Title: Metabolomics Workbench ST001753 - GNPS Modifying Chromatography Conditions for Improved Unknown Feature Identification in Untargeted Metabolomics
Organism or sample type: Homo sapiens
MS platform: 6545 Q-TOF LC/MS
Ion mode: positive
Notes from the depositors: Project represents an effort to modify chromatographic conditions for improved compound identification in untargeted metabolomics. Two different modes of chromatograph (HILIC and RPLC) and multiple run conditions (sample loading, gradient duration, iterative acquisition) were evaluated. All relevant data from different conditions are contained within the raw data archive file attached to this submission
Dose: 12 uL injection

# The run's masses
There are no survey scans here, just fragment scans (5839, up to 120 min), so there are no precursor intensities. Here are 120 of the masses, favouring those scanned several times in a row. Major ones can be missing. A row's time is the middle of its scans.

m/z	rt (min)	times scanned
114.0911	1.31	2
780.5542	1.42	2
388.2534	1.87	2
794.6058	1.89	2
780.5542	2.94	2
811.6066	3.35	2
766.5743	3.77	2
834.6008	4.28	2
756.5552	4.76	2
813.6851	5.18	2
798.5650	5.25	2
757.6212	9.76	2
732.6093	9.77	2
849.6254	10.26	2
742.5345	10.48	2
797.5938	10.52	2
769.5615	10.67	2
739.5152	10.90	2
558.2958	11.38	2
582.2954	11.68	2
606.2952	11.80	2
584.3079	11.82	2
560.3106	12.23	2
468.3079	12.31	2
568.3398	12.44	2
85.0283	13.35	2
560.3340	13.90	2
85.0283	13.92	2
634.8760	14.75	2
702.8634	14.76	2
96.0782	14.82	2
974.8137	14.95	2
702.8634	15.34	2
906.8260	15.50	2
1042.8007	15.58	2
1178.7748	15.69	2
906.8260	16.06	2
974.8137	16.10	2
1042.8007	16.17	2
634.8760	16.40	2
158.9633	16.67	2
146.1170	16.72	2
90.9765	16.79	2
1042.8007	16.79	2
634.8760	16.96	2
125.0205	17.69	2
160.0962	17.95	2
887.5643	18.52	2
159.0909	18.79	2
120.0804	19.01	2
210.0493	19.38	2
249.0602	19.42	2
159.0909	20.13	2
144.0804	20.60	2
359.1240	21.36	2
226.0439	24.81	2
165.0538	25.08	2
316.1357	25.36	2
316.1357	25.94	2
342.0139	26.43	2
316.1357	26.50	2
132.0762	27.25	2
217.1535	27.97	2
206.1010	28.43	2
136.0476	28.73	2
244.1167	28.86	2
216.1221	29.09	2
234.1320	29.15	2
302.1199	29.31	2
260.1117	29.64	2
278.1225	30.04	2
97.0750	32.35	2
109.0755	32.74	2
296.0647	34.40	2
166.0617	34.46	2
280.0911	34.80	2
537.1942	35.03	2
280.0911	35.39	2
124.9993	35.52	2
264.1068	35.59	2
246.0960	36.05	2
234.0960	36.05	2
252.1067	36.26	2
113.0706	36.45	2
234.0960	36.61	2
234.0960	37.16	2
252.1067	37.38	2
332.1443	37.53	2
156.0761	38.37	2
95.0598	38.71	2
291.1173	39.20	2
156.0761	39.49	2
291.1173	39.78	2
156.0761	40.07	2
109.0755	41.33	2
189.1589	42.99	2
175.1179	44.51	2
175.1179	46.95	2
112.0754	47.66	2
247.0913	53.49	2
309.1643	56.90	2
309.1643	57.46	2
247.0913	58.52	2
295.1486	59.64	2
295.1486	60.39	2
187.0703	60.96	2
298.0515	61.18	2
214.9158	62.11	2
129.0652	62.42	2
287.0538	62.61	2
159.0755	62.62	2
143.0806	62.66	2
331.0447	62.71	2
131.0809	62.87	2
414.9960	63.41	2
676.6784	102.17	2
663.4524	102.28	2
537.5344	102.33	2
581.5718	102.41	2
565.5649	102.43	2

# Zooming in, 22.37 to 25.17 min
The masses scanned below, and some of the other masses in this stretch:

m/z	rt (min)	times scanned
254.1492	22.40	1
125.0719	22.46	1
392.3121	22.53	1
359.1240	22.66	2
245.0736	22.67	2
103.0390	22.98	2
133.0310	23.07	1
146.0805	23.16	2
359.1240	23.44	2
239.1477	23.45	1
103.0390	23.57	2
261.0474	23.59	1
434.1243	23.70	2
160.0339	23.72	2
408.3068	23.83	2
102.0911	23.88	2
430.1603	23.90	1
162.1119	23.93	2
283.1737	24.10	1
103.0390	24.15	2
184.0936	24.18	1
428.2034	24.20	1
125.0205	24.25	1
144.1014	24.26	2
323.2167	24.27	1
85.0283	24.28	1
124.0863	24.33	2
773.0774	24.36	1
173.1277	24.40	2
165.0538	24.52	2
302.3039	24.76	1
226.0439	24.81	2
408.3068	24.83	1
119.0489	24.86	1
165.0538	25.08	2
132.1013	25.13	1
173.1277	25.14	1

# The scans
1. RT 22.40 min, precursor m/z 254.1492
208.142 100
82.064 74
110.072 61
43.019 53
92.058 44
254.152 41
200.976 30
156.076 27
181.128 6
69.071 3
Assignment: C12H20N3O3+; most likely C12H19N3O3 as [M+H]+. No structure assigned. Confidence 0.74.
Peak assignments: m/z 82.064 C5H8N+; m/z 110.072 C5H8N3+; m/z 156.076 C6H10N3O2+ loss of C6H10O; m/z 254.152 precursor
Structure candidates for C12H19N3O3 [M+H]+, most likely first: 13% CC(C)CCC(=O)NC(Cc1cnc[nH]1)C(=O)O (in silico); 5% 2-(hexanoylamino)-3-(1H-imidazol-5-yl)propanoic acid, CCCCCC(=O)NC(Cc1cnc[nH]1)C(=O)O; 82% not listed

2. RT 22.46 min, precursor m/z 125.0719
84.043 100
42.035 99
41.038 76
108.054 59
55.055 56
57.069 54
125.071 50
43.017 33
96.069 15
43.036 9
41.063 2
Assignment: The ion is C6H9N2O+. Confidence 0.91.
Peak assignments: m/z 41.038 C3H5+ loss of C3H4N2O; m/z 42.035 C2H4N+ loss of C4H5NO; m/z 43.017 C2H3O+ loss of C4H6N2; m/z 55.055 C4H7+ loss of C2H2N2O; m/z 57.069 C4H9+ loss of C2N2O; m/z 125.071 precursor

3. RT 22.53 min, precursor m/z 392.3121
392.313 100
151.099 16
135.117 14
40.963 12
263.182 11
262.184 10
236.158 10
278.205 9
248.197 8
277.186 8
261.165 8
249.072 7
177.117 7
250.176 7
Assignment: Fragments with one fitting formula: 135.117 C10H15+.

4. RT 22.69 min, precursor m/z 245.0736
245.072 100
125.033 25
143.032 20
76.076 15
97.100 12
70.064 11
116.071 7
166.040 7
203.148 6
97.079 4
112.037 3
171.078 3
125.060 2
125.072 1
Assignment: [M+Na]+ of C7H14N2O6; best candidate, uncertain: Antibiotic SF 1933, NC(=O)NC(C=O)C(O)C(O)C(O)CO. A better scan would help confirm this. Confidence 0.51.
Peak assignments: m/z 76.076 C3H10NO+; m/z 112.037 C3H7NNaO2+; m/z 116.071 C5H10NO2+; m/z 125.033 C3H6N2NaO2+; m/z 125.060 C7H9O2+; m/z 143.032 C4H8NaO4+; m/z 245.072 precursor
Structure candidates for C7H14N2O6 [M+Na]+, most likely first: 51% Antibiotic SF 1933, NC(=O)NC(C=O)C(O)C(O)C(O)CO; 49% not listed

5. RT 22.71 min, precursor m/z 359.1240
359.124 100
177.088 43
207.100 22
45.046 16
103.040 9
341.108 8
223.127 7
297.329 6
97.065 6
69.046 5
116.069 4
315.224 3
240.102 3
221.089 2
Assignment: Fragments with one fitting formula: 103.040 C4H7O3+, 97.065 C6H9O+.

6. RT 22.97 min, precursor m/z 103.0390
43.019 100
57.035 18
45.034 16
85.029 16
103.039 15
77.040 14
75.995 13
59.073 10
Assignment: [M+H]+ of C4H6O3; best candidate, uncertain: Acetoacetic acid, CC(=O)CC(=O)O. Confidence 0.59.
Peak assignments: m/z 43.019 C2H3O+ loss of C2H4O2; m/z 45.034 C2H5O+ loss of C2H2O2; m/z 85.029 C4H5O2+ loss of H2O; m/z 103.039 precursor
Structure candidates for C4H6O3 [M+H]+, most likely first: 59% Acetoacetic acid, CC(=O)CC(=O)O; 41% not listed

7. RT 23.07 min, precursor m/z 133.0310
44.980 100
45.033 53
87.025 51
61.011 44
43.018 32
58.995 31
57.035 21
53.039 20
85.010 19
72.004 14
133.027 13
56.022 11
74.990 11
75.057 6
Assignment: Best ion formula, uncertain: C5H9O2S+. Confidence 0.82.
Peak assignments: m/z 43.018 C2H3O+ loss of C3H6OS; m/z 44.980 CHS+ loss of C4H8O2; m/z 45.033 C2H5O+ loss of C3H4OS; m/z 53.039 C4H5+ loss of CH4O2S; m/z 58.995 C2H3S+ loss of C3H6O2; m/z 61.011 C2H5S+ loss of C3H4O2; m/z 74.990 C2H3OS+ loss of C3H6O; m/z 85.010 C4H5S+ loss of CH4O2; m/z 87.025 C4H7S+ loss of CH2O2
Structure candidates for C5H8O2S [M+H]+, most likely first: 13% 2,4-dimethyl-1,3-oxathiolan-5-one, CC1OC(=O)C(C)S1; 4% THTC, O=C(O)C1CCCS1; 83% not listed

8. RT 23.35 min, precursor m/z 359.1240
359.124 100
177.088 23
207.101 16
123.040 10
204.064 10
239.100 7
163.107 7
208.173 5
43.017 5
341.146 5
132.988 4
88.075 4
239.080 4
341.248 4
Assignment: Formula candidates: C18H19N2O6+ 0.23. Fragments with one fitting formula: 163.107 C6H15N2O3+, 88.075 C4H10NO+, 43.017 C2H3O+.

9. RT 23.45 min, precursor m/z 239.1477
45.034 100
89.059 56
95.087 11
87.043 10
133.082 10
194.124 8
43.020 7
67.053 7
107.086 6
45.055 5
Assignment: Likely pentaethylene glycol, OCCOCCOCCOCCOCCO or a close isomer (C10H22O6, [M+H]+). Confidence 0.78. Class: Organooxygen compounds.
Peak assignments: m/z 45.034 C2H5O+; m/z 67.053 C5H7+; m/z 87.043 C4H7O2+; m/z 89.059 C4H9O2+; m/z 107.086 C8H11+
Structure candidates for C10H22O6 [M+H]+, most likely first: 37% pentaethylene glycol, OCCOCCOCCOCCOCCO; 63% not listed

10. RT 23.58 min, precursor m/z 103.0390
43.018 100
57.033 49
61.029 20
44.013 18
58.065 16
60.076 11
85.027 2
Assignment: [M+H]+ of C4H6O3; best candidate, uncertain: Acetoacetic acid, CC(=O)CC(=O)O. Confidence 0.59.
Peak assignments: m/z 43.018 C2H3O+ loss of C2H4O2; m/z 57.033 C3H5O+ loss of CH2O2; m/z 61.029 C2H5O2+ loss of C2H2O
Structure candidates for C4H6O3 [M+H]+, most likely first: 59% Acetoacetic acid, CC(=O)CC(=O)O; 41% not listed

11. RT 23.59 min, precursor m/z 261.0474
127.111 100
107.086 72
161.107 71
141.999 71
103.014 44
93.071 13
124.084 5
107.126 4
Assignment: Not annotated.

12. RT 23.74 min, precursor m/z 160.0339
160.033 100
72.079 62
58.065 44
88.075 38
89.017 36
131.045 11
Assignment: Unknown.

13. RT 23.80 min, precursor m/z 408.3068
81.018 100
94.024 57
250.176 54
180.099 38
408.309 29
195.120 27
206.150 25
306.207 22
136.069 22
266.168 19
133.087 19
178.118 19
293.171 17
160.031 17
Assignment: No confident match or formula.

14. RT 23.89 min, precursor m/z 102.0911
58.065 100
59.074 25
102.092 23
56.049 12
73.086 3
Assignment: The ion is C5H12NO+. Possibly formed in the source. Confidence 1.00.
Peak assignments: m/z 56.049 C3H6N+ loss of C2H6O; m/z 58.065 C3H8N+ loss of C2H4O; m/z 102.092 precursor

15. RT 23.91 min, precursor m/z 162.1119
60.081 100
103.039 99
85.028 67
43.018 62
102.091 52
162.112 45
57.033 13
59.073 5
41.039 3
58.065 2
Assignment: The ion is C7H16NO3+. Confidence 1.00. Class: Organonitrogen compounds.
Peak assignments: m/z 43.018 C2H3O+; m/z 57.033 C3H5O+; m/z 60.081 C3H10N+; m/z 85.028 C4H5O2+; m/z 102.091 C5H12NO+ loss of C2H4O2; m/z 103.039 C4H7O3+ loss of C3H9N; m/z 162.112 precursor

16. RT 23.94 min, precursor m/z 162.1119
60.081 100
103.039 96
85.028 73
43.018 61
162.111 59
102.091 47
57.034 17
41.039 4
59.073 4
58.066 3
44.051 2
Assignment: The ion is C7H16NO3+. Confidence 1.00. Class: Organonitrogen compounds.
Peak assignments: m/z 41.039 C3H5+; m/z 43.018 C2H3O+; m/z 57.034 C3H5O+; m/z 60.081 C3H10N+; m/z 85.028 C4H5O2+; m/z 102.091 C5H12NO+ loss of C2H4O2; m/z 103.039 C4H7O3+ loss of C3H9N; m/z 162.111 precursor

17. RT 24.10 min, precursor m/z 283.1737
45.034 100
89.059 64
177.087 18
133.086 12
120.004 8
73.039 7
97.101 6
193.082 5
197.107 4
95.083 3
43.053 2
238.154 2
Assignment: [M+H]+ of C12H26O7; best candidate, uncertain: Hexaethylene glycol, OCCOCCOCCOCCOCCOCCO. Confidence 0.68. Class: Organooxygen compounds.
Peak assignments: m/z 45.034 C2H5O+; m/z 89.059 C4H9O2+; m/z 97.101 C7H13+; m/z 133.086 C6H13O3+
Structure candidates for C12H26O7 [M+H]+, most likely first: 68% Hexaethylene glycol, OCCOCCOCCOCCOCCOCCO; 32% not listed

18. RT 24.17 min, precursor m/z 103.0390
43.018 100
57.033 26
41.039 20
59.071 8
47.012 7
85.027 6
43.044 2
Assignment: The ion is C4H7O3+. Confidence 1.00.
Peak assignments: m/z 41.039 C3H5+ loss of CH2O3; m/z 43.018 C2H3O+ loss of C2H4O2; m/z 47.012 CH3O2+ loss of C3H4O; m/z 57.033 C3H5O+ loss of CH2O2; m/z 85.027 C4H5O2+ loss of H2O

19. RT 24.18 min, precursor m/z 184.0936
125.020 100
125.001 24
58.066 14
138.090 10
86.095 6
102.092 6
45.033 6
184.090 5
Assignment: [M+Na]+ of C7H15NO3; a weak lead is Carnitine, C[N+](C)(C)CC(O)CC(=O)O or something close to it. Confidence 0.68.
Peak assignments: m/z 45.033 C2H5O+; m/z 58.066 C3H8N+; m/z 86.095 C5H12N+ loss of C2H3NaO3; m/z 102.092 C5H12NO+ loss of C2H3NaO2; m/z 125.020 C4H6NaO3+ loss of C3H9N; m/z 138.090 C6H13NNaO+ loss of CH2O2
Structure candidates for C7H16NO3 [M+Na]+, most likely first: 45% Carnitine, C[N+](C)(C)CC(O)CC(=O)O; 55% not listed

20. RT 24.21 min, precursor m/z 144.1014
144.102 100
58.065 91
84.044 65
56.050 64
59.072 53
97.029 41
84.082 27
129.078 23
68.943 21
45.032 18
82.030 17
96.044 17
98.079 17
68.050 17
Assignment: The ion is C7H14NO2+. Confidence 0.98.
Peak assignments: m/z 56.050 C3H6N+ loss of C4H8O2; m/z 58.065 C3H8N+ loss of C4H6O2; m/z 68.050 C4H6N+ loss of C3H8O2; m/z 84.044 C4H6NO+ loss of C3H8O; m/z 96.044 C5H6NO+; m/z 144.102 precursor
Structure candidates for C7H14NO2 [M]+, most likely first: 12% trimethyl-(2-oxooxolan-3-yl)azanium, C[N+](C)(C)C1CCOC1=O; 7% 2-carboxyprop-2-enyl(trimethyl)azanium, C=C(C[N+](C)(C)C)C(=O)O; 6% 4-(trimethylammonio)but-2-enoate, C[N+](C)(C)CC=CC(=O)O; 4% [(E)-3-methoxy-3-oxoprop-1-enyl]-trimethylazanium, COC(=O)C=C[N+](C)(C)C; 71% not listed

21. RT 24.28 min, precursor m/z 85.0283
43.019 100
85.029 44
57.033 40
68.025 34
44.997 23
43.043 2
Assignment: The ion is C4H5O2+.

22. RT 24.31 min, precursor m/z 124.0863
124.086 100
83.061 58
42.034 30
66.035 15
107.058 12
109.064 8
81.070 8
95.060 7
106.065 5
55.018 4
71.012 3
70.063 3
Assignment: The ion is C6H10N3+. Confidence 1.00.
Peak assignments: m/z 42.034 C2H4N+ loss of C4H6N2; m/z 66.035 C4H4N+ loss of C2H6N2; m/z 83.061 C4H7N2+ loss of C2H3N; m/z 95.060 C5H7N2+ loss of CH3N; m/z 109.064 C5H7N3+•; m/z 124.086 precursor

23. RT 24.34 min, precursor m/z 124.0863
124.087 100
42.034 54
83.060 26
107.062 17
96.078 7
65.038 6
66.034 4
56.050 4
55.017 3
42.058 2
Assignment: The ion is C6H10N3+. Confidence 1.00.
Peak assignments: m/z 42.034 C2H4N+ loss of C4H6N2; m/z 56.050 C3H6N+ loss of C3H4N2; m/z 65.038 C5H5+ loss of CH5N3; m/z 66.034 C4H4N+ loss of C2H6N2; m/z 83.060 C4H7N2+ loss of C2H3N; m/z 124.087 precursor

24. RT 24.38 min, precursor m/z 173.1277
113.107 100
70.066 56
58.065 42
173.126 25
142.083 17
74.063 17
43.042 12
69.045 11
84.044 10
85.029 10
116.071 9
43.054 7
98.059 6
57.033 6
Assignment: C8H17N2O2+; most likely C8H16N2O2 as [M+H]+. No structure assigned. Confidence 0.96.
Peak assignments: m/z 43.054 C3H7+; m/z 57.033 C3H5O+; m/z 58.065 C3H8N+; m/z 69.045 C3H5N2+; m/z 70.066 C4H8N+; m/z 84.044 C4H6NO+ loss of C4H11NO; m/z 85.029 C4H5O2+ loss of C4H12N2; m/z 113.107 C6H13N2+ loss of C2H4O2; m/z 116.071 C5H10NO2+ loss of C3H7N; m/z 173.126 precursor
Structure candidates for C8H16N2O2 [M+H]+, most likely first: 41% 2-(1,4-dimethylpiperazin-2-yl)acetic acid, CN1CCN(C)C(CC(=O)O)C1; 59% not listed

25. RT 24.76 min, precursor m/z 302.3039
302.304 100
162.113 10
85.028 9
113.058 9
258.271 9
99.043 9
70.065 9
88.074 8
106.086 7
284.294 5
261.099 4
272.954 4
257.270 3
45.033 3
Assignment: Best ion formula, uncertain: C18H40NO2+.

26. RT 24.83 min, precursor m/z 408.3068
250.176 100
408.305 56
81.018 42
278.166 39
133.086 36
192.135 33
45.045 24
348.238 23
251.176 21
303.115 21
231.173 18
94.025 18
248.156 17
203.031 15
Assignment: Unassigned.

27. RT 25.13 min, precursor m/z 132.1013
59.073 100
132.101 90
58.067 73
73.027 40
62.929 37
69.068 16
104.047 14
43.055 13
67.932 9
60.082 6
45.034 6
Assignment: The ion is C6H14NO2+. A better scan would help confirm this.

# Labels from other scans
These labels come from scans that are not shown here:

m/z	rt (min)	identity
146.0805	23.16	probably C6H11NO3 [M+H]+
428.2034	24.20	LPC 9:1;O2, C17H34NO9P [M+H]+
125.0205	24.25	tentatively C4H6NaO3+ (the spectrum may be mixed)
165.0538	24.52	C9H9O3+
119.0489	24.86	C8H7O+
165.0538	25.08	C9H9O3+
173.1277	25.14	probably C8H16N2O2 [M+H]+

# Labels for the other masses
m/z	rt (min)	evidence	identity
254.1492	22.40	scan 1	probably C12H19N3O3 [M+H]+
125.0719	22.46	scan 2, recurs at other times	C6H9N2O+ (perhaps background, or a peak's tail)
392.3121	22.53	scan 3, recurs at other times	no label (perhaps background, or a peak's tail)
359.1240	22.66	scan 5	no label
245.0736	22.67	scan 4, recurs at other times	tentatively Antibiotic SF 1933, C7H14N2O6 [M+Na]+ (perhaps background, or a peak's tail)
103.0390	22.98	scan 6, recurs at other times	tentatively Acetoacetic acid, C4H6O3 [M+H]+ (perhaps background, or a peak's tail)
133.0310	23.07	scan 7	tentatively C5H9O2S+
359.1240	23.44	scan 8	no label
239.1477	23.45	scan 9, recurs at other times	likely pentaethylene glycol or an isomer, C10H22O6 [M+H]+, usually a lab contaminant (perhaps background, or a peak's tail)
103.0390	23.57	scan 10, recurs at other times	tentatively Acetoacetic acid, C4H6O3 [M+H]+ (perhaps background, or a peak's tail)
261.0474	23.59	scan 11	no label
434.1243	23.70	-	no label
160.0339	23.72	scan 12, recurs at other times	no label (perhaps background, or a peak's tail)
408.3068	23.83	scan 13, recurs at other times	no label (perhaps background, or a peak's tail)
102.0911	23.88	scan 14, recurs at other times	C5H12NO+ (perhaps background, or a peak's tail)
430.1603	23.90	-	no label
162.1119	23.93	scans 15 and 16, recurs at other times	C7H16NO3+ (perhaps background, or a peak's tail)
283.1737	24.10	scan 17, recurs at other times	tentatively Hexaethylene glycol, C12H26O7 [M+H]+, usually a lab contaminant (perhaps background, or a peak's tail)
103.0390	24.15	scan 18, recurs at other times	C4H7O3+ (perhaps background, or a peak's tail)
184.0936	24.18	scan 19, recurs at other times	tentatively Carnitine or an isomer, C7H15NO3 [M+Na]+ (perhaps background, or a peak's tail)
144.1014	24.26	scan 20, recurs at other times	C7H14NO2+ (perhaps background, or a peak's tail)
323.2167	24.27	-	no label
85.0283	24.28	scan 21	probably C4H5O2+
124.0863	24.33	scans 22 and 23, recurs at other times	C6H10N3+ (perhaps background, or a peak's tail)
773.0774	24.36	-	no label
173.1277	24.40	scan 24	probably C8H16N2O2 [M+H]+
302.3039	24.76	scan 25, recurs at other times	tentatively C18H40NO2+ (perhaps background, or a peak's tail)
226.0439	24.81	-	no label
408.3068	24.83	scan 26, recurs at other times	no label (perhaps background, or a peak's tail)
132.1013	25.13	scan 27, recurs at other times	probably C6H14NO2+ (perhaps background, or a peak's tail)